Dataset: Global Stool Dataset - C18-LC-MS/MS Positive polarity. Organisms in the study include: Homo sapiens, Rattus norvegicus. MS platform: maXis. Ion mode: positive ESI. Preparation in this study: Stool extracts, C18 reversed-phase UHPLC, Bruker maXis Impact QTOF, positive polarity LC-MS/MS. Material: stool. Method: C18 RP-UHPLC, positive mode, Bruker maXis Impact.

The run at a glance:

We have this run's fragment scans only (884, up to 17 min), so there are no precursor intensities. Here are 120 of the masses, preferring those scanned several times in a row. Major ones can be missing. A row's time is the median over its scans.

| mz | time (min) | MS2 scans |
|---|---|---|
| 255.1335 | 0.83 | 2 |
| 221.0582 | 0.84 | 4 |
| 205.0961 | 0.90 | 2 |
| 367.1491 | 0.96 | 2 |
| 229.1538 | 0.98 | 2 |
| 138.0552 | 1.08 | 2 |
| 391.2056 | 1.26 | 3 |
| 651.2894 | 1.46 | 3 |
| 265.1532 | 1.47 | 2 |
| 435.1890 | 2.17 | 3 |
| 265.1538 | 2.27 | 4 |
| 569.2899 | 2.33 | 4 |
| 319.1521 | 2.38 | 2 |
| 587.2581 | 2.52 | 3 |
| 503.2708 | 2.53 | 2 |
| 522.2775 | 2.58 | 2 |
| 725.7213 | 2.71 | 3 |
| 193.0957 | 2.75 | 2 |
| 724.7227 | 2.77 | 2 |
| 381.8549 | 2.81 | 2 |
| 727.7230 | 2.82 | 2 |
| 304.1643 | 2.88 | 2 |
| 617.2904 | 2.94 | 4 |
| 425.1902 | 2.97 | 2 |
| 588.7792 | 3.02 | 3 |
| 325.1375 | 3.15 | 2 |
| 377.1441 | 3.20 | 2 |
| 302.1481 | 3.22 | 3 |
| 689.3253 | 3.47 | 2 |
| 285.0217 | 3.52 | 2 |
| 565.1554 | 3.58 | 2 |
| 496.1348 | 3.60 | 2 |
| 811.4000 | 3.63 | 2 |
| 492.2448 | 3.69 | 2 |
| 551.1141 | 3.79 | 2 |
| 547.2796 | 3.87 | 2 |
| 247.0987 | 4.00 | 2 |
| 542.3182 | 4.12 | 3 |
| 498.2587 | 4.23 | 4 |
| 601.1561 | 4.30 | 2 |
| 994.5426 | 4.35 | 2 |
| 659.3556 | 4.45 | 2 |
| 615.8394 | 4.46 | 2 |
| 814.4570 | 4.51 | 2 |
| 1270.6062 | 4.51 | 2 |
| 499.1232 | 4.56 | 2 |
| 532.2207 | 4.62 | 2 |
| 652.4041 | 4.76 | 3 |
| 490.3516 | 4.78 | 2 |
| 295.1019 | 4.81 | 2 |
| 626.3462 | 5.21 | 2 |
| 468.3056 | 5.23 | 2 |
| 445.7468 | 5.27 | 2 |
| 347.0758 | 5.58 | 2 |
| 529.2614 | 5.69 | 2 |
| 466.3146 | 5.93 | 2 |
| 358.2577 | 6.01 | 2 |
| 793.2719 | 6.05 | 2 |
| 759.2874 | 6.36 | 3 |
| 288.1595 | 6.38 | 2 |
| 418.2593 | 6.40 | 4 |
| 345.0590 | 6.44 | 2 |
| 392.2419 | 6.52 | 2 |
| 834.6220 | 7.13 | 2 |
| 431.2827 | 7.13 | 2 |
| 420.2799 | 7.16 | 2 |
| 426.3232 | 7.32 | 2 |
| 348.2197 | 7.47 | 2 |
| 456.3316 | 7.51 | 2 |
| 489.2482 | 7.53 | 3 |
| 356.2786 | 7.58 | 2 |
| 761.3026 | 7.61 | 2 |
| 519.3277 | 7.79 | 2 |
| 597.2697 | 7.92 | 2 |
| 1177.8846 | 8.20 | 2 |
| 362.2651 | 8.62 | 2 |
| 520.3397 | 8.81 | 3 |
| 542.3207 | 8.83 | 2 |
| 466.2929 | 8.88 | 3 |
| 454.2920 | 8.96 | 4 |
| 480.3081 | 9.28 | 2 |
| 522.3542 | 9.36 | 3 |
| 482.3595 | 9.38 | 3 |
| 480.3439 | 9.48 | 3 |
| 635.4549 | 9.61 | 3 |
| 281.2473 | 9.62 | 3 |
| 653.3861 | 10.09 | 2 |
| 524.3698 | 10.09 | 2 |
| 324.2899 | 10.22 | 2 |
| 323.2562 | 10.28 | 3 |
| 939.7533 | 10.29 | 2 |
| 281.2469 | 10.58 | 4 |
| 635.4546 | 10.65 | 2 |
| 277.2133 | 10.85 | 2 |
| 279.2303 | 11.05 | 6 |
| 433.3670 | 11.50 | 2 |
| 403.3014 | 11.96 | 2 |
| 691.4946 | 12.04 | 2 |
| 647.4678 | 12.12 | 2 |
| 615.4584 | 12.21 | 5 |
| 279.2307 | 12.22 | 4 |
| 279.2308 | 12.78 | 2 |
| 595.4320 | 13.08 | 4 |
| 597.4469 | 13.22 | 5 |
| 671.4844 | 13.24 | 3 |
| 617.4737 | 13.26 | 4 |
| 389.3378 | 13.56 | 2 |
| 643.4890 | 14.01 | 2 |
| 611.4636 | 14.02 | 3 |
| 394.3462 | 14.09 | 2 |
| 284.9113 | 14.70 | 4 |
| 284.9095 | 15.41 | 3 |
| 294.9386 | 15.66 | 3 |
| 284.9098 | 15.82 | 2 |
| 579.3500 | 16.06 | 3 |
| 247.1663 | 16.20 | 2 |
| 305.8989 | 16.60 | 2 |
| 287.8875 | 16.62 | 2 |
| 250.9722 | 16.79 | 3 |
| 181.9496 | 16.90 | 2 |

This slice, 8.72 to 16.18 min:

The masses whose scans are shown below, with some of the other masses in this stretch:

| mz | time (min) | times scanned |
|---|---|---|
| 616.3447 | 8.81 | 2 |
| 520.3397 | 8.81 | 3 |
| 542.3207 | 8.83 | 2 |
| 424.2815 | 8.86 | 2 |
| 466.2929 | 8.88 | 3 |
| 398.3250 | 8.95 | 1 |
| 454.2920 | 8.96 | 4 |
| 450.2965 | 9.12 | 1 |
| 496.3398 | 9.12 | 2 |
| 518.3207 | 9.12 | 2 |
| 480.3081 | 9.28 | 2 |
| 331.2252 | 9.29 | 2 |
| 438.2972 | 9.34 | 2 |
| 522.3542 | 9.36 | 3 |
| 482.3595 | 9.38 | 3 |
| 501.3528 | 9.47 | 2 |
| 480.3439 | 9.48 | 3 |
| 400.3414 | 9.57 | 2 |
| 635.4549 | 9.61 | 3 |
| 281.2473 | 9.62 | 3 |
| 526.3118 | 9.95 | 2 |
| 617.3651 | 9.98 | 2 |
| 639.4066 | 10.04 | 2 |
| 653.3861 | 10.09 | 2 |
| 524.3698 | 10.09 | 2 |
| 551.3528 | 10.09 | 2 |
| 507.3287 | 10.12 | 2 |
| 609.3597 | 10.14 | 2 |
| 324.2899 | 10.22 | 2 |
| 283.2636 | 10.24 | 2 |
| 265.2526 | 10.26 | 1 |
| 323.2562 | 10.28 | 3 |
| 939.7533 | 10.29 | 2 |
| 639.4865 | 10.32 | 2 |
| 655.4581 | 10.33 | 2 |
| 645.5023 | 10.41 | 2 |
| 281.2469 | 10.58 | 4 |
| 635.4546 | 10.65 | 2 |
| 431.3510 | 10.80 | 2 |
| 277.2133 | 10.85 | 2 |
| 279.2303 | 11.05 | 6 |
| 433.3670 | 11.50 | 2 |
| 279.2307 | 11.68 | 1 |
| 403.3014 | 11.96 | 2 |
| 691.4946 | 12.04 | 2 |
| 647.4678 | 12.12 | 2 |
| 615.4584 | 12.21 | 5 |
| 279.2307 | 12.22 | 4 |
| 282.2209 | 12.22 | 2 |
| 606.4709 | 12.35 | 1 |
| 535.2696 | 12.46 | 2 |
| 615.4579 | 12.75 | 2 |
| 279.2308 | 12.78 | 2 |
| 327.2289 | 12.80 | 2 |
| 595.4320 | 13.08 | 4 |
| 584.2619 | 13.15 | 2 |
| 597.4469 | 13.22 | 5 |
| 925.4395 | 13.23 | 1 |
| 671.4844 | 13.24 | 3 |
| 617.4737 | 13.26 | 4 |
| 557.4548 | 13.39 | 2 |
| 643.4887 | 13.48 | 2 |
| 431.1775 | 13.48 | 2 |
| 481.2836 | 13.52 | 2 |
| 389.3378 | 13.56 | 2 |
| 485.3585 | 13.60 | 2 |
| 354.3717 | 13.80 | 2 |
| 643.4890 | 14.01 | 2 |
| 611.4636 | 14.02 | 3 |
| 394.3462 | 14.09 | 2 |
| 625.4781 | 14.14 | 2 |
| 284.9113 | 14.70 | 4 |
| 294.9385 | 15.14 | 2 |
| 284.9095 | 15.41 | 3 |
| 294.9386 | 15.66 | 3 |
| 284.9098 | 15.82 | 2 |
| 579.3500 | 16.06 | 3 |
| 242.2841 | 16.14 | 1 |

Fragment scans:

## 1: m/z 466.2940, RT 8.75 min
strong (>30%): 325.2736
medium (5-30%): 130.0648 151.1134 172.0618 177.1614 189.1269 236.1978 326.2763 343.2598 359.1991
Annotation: [M+H]+ of LPE 17:1, C22H44NO7P (rule-based lipid annotation). Double-bond position and branching are not determined.
Fragment ions: 130.0648 = C9H8N+; 177.1614 = C13H21+; 189.1269 = C13H17O+; 236.1978 = C15H26NO+; 325.2736 = C20H37O3+

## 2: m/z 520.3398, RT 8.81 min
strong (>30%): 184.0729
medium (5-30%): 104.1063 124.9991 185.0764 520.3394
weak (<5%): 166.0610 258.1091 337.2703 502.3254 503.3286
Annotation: Lipid: LPC 18:2 (C26H50NO7P, [M+H]+). The chain is known only by its carbons and double bonds.
Fragment ions: 104.1063 = C5H14NO+; 124.9991 = C2H6O4P+; 520.3394 = C26H51NO7P+ (precursor)

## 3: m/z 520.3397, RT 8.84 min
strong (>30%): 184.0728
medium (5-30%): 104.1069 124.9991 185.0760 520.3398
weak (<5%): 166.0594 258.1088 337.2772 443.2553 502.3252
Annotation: Lipid: LPC 18:2 (C26H50NO7P, [M+H]+). Double-bond position and branching are not determined.
Fragment ions: 104.1069 = C5H14NO+; 124.9991 = C2H6O4P+; 184.0728 = C5H15NO4P+; 520.3398 = C26H51NO7P+ (precursor)

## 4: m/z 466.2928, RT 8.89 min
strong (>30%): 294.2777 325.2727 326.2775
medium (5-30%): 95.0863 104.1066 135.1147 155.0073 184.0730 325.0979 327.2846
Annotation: Ion formula C22H45NO7P+; adduct and structure open. Class: Glycerophospholipids.
Fragment ions: 95.0863 = C7H11+; 104.1066 = C5H14NO+; 135.1147 = C10H15+; 294.2777 = C19H36NO+; 325.2727 = C20H37O3+; 327.2846 = C20H39O3+

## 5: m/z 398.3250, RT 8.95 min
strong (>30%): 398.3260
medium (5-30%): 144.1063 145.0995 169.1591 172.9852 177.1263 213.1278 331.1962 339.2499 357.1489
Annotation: Tentative composition C23H44NO4+. This scan alone may not settle the call.

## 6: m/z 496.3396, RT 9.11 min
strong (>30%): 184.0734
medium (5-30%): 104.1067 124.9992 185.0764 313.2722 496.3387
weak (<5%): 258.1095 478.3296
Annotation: Level 3: LPC 16:0 | C24H50NO7P | [M+H]+.
Fragment ions: 104.1067 = C5H14NO+; 124.9992 = C2H6O4P+; 313.2722 = C19H37O3+; 496.3387 = C24H51NO7P+ (precursor)

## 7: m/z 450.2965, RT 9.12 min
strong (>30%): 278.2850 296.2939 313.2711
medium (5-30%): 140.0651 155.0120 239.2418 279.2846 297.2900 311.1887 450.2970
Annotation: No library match. No formula scored well.

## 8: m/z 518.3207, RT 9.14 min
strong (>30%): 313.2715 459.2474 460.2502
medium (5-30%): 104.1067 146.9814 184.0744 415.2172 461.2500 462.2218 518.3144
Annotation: Elutes with scan 6, and together they fit one molecule, C24H50NO7P, as [M+H]+ there and [M+Na]+ here. Lipid LPC 16:0 (C24H50NO7P, [M+Na]+); chains and positions are not fixed.
Fragment ions: 104.1067 = C5H14NO+; 146.9814 = C2H5NaO4P+; 313.2715 = C19H37O3+; 415.2172 = C19H37NaO6P+; 459.2474 = C21H41NaO7P+ (loss of C3H9N); 518.3144 = C24H50NNaO7P+ (precursor)

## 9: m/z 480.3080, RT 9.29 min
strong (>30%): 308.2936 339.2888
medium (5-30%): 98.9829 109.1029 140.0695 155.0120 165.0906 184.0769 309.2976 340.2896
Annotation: Ion formula C23H47NO7P+; adduct and structure open. Class: Glycerophospholipids.
Fragment ions: 98.9829 = H4O4P+; 140.0695 = C7H10NO2+; 165.0906 = C10H13O2+; 184.0769 = C12H10NO+; 308.2936 = C20H38NO+; 339.2888 = C21H39O3+

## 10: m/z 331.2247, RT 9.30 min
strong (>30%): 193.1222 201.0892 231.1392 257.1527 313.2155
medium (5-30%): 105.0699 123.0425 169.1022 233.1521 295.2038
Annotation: Tentative composition C21H31O3+.
Fragment ions: 105.0699 = C8H9+; 123.0425 = C7H7O2+; 169.1022 = C13H13+; 193.1222 = C12H17O2+; 201.0892 = C13H13O2+; 231.1392 = C15H19O2+; 233.1521 = C15H21O2+ (loss of C6H10O); 257.1527 = C17H21O2+ (loss of C4H10O); 295.2038 = C21H27O+ (loss of 2 H2O); 313.2155 = C21H29O2+ (loss of H2O)

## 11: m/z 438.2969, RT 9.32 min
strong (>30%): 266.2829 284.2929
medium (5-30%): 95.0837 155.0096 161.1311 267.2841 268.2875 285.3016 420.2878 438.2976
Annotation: Ion formula C21H45NO6P+; adduct and structure open.
Fragment ions: 95.0837 = C7H11+; 155.0096 = C3H8O5P+; 161.1311 = C12H17+; 266.2829 = C18H36N+; 284.2929 = C18H38NO+; 420.2878 = C21H43NO5P+ (loss of H2O); 438.2976 = C21H45NO6P+ (precursor)

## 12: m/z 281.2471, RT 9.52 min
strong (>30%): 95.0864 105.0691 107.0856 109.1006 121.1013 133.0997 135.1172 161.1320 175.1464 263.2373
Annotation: Tentative composition C18H33O2+.
Fragment ions: 95.0864 = C7H11+; 105.0691 = C8H9+; 107.0856 = C8H11+; 109.1006 = C8H13+; 121.1013 = C9H13+; 133.0997 = C10H13+; 135.1172 = C10H15+; 263.2373 = C18H31O+ (loss of H2O)

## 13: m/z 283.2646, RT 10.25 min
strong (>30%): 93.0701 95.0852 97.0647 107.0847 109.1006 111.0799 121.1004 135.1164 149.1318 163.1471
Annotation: Level 3: C18H34O2 | [M+H]+ | FA 18:1 or isomer. Double-bond position and branching are not determined. Compound class: fatty acid.
Fragment ions: 95.0852 = C7H11+; 97.0647 = C6H9O+; 107.0847 = C8H11+; 109.1006 = C8H13+; 111.0799 = C7H11O+; 121.1004 = C9H13+; 135.1164 = C10H15+; 149.1318 = C11H17+

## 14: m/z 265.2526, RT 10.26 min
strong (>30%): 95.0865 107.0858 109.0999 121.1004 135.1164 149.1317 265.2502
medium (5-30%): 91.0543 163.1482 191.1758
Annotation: Comes out with scan 13, and together they fit one molecule, C18H34O2, as [M+H]+ there and [M+H-H2O]+ here. That would make the ion C18H33O+.
Fragment ions: 91.0543 = C7H7+; 95.0865 = C7H11+; 107.0858 = C8H11+; 109.0999 = C8H13+; 121.1004 = C9H13+; 135.1164 = C10H15+; 149.1317 = C11H17+; 163.1482 = C12H19+; 265.2502 = C18H33O+ (precursor)

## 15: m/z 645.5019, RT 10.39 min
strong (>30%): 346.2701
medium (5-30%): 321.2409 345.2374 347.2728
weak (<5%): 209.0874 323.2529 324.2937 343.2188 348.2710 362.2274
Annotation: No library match. Ranked ion formulas (unconfirmed): C35H69N2O8+ 0.11.

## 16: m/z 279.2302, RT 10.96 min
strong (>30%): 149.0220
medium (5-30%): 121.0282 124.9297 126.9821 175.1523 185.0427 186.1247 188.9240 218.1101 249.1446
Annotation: Tentative composition C18H31O2+. This scan alone may not settle the call. Much of the strong signal is not assigned to this ion.

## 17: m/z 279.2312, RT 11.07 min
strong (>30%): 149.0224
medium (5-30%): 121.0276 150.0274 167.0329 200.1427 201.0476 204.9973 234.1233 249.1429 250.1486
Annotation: Ion formula C18H31O2+; adduct and structure open. This scan alone may not settle the call. Much of the strong signal is not assigned to this ion.

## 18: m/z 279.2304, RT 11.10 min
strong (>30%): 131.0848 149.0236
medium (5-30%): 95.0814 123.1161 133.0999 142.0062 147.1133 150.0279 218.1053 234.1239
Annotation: Ion formula C18H31O2+; adduct and structure open. This scan alone may not settle the call. Much of the strong signal is not assigned to this ion.

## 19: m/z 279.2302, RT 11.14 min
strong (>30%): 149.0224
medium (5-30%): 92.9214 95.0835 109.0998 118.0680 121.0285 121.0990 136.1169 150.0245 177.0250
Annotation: Ion formula C18H31O2+; adduct and structure open. This scan alone may not settle the call. Much of the strong signal is not assigned to this ion.

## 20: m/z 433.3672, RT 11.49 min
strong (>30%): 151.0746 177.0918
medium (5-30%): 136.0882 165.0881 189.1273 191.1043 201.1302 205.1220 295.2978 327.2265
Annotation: Tentative composition C28H49O3+.
Fragment ions: 151.0746 = C9H11O2+; 177.0918 = C11H13O2+; 189.1273 = C13H17O+; 191.1043 = C12H15O2+; 205.1220 = C13H17O2+; 295.2978 = C20H39O+

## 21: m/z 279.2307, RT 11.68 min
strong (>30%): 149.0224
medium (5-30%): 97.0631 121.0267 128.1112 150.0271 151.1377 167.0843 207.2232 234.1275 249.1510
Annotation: Tentative composition C18H31O2+. This scan alone may not settle the call. Much of the strong signal is not assigned to this ion.

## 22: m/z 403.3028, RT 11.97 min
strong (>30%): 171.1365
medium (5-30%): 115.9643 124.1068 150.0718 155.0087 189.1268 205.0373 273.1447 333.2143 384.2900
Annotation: Tentative composition C22H43O6+. This scan alone may not settle the call.
Fragment ions: 171.1365 = C10H19O2+; 189.1268 = C13H17O+
Ranked candidates for C22H42O6 [M+H]+: Triethylene glycol bis(2-ethylhexanoate), CCCCC(CC)C(=O)OCCOCCOCCOC(=O)C(CC)CCCC (0.14); none of these (0.86)

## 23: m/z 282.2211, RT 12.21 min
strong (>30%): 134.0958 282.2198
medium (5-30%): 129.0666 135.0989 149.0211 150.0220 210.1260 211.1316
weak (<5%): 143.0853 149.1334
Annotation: Likely formula C20H27N ([M+H]+, ion C20H28N+).
Fragment ions: 134.0958 = C9H12N+; 143.0853 = C11H11+; 149.1334 = C11H17+; 210.1260 = C15H16N+ (loss of C5H12); 282.2198 = C20H28N+ (precursor)
Ranked candidates for C20H27N [M+H]+: DBDPA, CC(C)(C)c1ccc(Nc2ccc(C(C)(C)C)cc2)cc1 (0.47); N-phenyl-4-(2,4,4-trimethylpentan-2-yl)aniline, CC(C)(C)CC(C)(C)c1ccc(Nc2ccccc2)cc1 (0.18); none of these (0.35)

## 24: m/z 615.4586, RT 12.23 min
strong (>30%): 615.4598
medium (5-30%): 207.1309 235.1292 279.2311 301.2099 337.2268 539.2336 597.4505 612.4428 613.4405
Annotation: Tentative composition C36H64NaO6+. This scan alone may not settle the call.

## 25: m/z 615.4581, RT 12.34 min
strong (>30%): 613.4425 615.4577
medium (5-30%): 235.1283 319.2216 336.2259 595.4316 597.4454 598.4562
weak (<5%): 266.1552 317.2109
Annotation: Tentative composition C36H64NaO6+.
Fragment ions: 235.1283 = C12H20NaO3+; 319.2216 = C18H32NaO3+; 597.4454 = C36H62NaO5+ (loss of H2O); 615.4577 = C36H64NaO6+ (precursor)

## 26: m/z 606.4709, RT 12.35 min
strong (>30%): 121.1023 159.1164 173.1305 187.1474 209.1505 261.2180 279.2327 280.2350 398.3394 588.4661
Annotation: Tentative composition C36H64NO6+.
Fragment ions: 121.1023 = C9H13+; 159.1164 = C12H15+; 173.1305 = C13H17+; 187.1474 = C14H19+; 209.1505 = C13H21O2+; 261.2180 = C18H29O+; 279.2327 = C18H31O2+; 398.3394 = C27H44NO+; 588.4661 = C36H62NO5+ (loss of H2O)

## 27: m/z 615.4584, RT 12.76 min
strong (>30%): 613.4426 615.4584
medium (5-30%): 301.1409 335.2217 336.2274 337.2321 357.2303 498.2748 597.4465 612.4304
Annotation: Tentative composition C36H64NaO6+. This spectrum alone may not be enough to confirm it.

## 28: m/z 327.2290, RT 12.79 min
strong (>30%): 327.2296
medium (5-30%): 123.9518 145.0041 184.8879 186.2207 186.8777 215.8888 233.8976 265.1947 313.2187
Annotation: Tentative composition C20H32NaO2+. This scan alone may not settle the call. Much of the strong signal is not assigned to this ion.

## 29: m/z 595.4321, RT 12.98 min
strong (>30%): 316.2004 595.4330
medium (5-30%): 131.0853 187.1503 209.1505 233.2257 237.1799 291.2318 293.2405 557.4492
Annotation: Tentative composition C36H60NaO5+. Another ion of the same compound would help confirm this.
Fragment ions: 131.0853 = C10H11+; 237.1799 = C13H26NaO2+; 291.2318 = C19H31O2+; 595.4330 = C36H60NaO5+ (precursor)

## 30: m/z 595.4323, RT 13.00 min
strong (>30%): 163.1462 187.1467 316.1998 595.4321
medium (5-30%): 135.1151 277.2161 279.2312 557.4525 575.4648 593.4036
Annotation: Tentative composition C36H60NaO5+. Another ion of the same compound would help confirm this.
Fragment ions: 277.2161 = C18H29O2+; 595.4321 = C36H60NaO5+ (precursor)

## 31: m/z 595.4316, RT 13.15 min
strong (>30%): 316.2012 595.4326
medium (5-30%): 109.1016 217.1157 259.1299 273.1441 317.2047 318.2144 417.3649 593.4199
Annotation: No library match. No formula scored well. Fragments with one fitting formula: 109.1016 C8H13+.

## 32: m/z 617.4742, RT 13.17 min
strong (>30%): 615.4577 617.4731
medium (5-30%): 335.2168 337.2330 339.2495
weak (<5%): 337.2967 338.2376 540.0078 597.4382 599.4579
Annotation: Likely formula C36H66O6 ([M+Na]+, ion C36H66NaO6+).

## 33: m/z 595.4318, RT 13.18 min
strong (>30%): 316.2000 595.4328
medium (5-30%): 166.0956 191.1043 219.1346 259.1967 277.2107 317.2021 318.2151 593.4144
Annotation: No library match. No formula scored well.

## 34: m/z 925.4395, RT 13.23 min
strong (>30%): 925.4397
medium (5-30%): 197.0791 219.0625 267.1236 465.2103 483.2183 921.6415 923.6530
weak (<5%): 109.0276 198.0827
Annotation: Tentative composition C44H70NaO19+.
Fragment ions: 109.0276 = C6H5O2+; 267.1236 = C14H19O5+; 925.4397 = C44H70NaO19+ (precursor)
Ranked candidates for C44H70O19 [M+Na]+: CC(C)C(=O)OCC1OC(OC2(COC(=O)C(C)C)OC(COC(=O)C(C)C)C(OC(=O)C(C)C)C2OC(=O)C(C)C)C(OC(=O)C(C)C)C(OC(=O)C(C)C)C1OC(=O)C(C)C (0.22); CC(C)C(=O)OCC1OC(OC2C(COC(=O)C(C)C)OC(OC(=O)C(C)C)C(OC(=O)C(C)C)C2OC(=O)C(C)C)C(OC(=O)C(C)C)C(OC(=O)C(C)C)C1OC(=O)C(C)C (0.05); none of these (0.73)

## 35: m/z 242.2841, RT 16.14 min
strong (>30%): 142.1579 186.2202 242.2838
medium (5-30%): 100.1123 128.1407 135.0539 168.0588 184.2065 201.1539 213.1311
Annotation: Ion formula C16H36N+; adduct and structure open. Class: Organonitrogen compounds.
Fragment ions: 100.1123 = C6H14N+; 142.1579 = C9H20N+; 184.2065 = C12H26N+ (loss of C4H10); 186.2202 = C12H28N+ (loss of C4H8); 242.2838 = C16H36N+ (precursor)

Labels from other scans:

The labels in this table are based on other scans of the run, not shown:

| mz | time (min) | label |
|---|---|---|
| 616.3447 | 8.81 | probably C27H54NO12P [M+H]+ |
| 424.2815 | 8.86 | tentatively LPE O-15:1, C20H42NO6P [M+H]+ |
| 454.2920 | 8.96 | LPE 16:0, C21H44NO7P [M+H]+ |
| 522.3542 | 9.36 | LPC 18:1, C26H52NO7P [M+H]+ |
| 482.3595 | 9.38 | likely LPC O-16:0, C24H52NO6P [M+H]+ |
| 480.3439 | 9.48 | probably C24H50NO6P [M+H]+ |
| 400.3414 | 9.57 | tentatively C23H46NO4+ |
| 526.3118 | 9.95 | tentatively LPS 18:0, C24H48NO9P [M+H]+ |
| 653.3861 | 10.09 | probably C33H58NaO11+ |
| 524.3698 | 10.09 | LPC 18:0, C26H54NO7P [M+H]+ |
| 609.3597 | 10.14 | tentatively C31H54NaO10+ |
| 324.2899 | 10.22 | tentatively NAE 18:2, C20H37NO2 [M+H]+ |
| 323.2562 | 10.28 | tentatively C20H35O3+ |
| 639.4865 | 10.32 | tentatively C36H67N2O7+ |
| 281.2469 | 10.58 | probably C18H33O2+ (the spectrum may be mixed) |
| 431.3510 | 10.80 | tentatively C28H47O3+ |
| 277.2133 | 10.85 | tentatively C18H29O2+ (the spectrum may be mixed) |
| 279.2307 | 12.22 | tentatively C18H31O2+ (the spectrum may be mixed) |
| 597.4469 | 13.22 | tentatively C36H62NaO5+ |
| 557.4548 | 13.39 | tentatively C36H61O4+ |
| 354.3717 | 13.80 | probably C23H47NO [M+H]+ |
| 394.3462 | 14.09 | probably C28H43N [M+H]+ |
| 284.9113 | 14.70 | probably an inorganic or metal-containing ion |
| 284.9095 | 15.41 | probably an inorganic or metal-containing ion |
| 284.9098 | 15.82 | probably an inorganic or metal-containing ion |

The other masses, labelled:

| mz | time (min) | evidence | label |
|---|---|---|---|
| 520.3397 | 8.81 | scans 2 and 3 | LPC 18:2, C26H50NO7P [M+H]+ |
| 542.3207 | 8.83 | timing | probably [M+Na]+ of the molecule that gives 520.3397 (LPC 18:2) |
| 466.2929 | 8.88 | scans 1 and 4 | LPE 17:1, C22H44NO7P [M+H]+ |
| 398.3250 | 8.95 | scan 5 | tentatively C23H44NO4+ |
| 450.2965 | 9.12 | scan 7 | unassigned |
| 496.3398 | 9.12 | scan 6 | LPC 16:0, C24H50NO7P [M+H]+ |
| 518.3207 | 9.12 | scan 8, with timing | probably [M+Na]+ of the molecule that gives 496.3398 (LPC 16:0) |
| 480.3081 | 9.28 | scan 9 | C23H47NO7P+ |
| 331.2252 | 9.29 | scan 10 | tentatively C21H31O3+ |
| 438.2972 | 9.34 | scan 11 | C21H45NO6P+ |
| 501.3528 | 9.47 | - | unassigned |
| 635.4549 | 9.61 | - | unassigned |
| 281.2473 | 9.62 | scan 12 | tentatively C18H33O2+ |
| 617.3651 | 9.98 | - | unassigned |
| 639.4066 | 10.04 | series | likely an ethoxylated polymer, one of a series 44.026 Da apart in neutral mass |
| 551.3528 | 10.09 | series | likely an ethoxylated polymer, one of a series 44.026 Da apart in neutral mass |
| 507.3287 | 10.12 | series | likely an ethoxylated polymer, one of a series 44.026 Da apart in neutral mass |
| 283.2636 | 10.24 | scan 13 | tentatively FA 18:1 or an isomer, C18H34O2 [M+H]+ |
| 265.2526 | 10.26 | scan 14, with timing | probably [M+H-H2O]+ of the molecule that gives 283.2636 (tentatively FA 18:1 or an isomer) |
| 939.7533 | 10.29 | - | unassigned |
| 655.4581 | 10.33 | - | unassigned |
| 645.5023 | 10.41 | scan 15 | unassigned |
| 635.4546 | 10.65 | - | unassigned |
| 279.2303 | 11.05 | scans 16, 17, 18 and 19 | tentatively C18H31O2+ (the spectrum may be mixed) |
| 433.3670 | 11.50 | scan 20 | tentatively C28H49O3+ |
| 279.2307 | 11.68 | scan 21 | tentatively C18H31O2+ (the spectrum may be mixed) |
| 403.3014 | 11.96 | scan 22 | tentatively C22H43O6+ |
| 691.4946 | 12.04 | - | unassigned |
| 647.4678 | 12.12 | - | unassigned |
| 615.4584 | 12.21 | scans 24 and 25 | tentatively C36H64NaO6+ |
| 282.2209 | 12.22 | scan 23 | probably C20H27N [M+H]+ |
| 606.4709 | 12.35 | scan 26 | tentatively C36H64NO6+ |
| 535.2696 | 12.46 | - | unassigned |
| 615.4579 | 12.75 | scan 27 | tentatively C36H64NaO6+ |
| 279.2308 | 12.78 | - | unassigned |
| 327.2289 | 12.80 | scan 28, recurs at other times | tentatively C20H32NaO2+ (the spectrum may be mixed) (perhaps background, or a peak's tail) |
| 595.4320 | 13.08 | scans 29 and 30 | tentatively C36H60NaO5+ |
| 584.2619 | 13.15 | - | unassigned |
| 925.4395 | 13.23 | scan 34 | tentatively C44H70NaO19+ |
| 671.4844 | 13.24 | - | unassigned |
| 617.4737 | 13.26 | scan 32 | probably C36H66O6 [M+Na]+ |
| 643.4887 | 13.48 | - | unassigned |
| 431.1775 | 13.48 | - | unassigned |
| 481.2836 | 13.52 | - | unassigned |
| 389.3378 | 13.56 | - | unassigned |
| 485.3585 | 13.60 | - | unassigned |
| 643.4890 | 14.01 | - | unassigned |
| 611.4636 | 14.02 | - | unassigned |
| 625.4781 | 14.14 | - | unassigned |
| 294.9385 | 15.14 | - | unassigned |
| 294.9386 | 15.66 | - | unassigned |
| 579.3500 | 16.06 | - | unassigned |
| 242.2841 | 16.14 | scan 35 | C16H36N+ |

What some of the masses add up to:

- At 8.81 min, 2 masses probably come from one molecule, LPC 18:2 (C26H50NO7P): 520.3397 [M+H]+ and 542.3207 [M+Na]+.
- At 9.12 min, 2 masses probably come from one molecule, LPC 16:0 (C24H50NO7P): 496.3398 [M+H]+ and 518.3207 [M+Na]+.
- At 10.24 min, 2 masses probably come from one molecule, tentatively FA 18:1 or an isomer (C18H34O2): 283.2636 [M+H]+ and 265.2526 [M+H-H2O]+.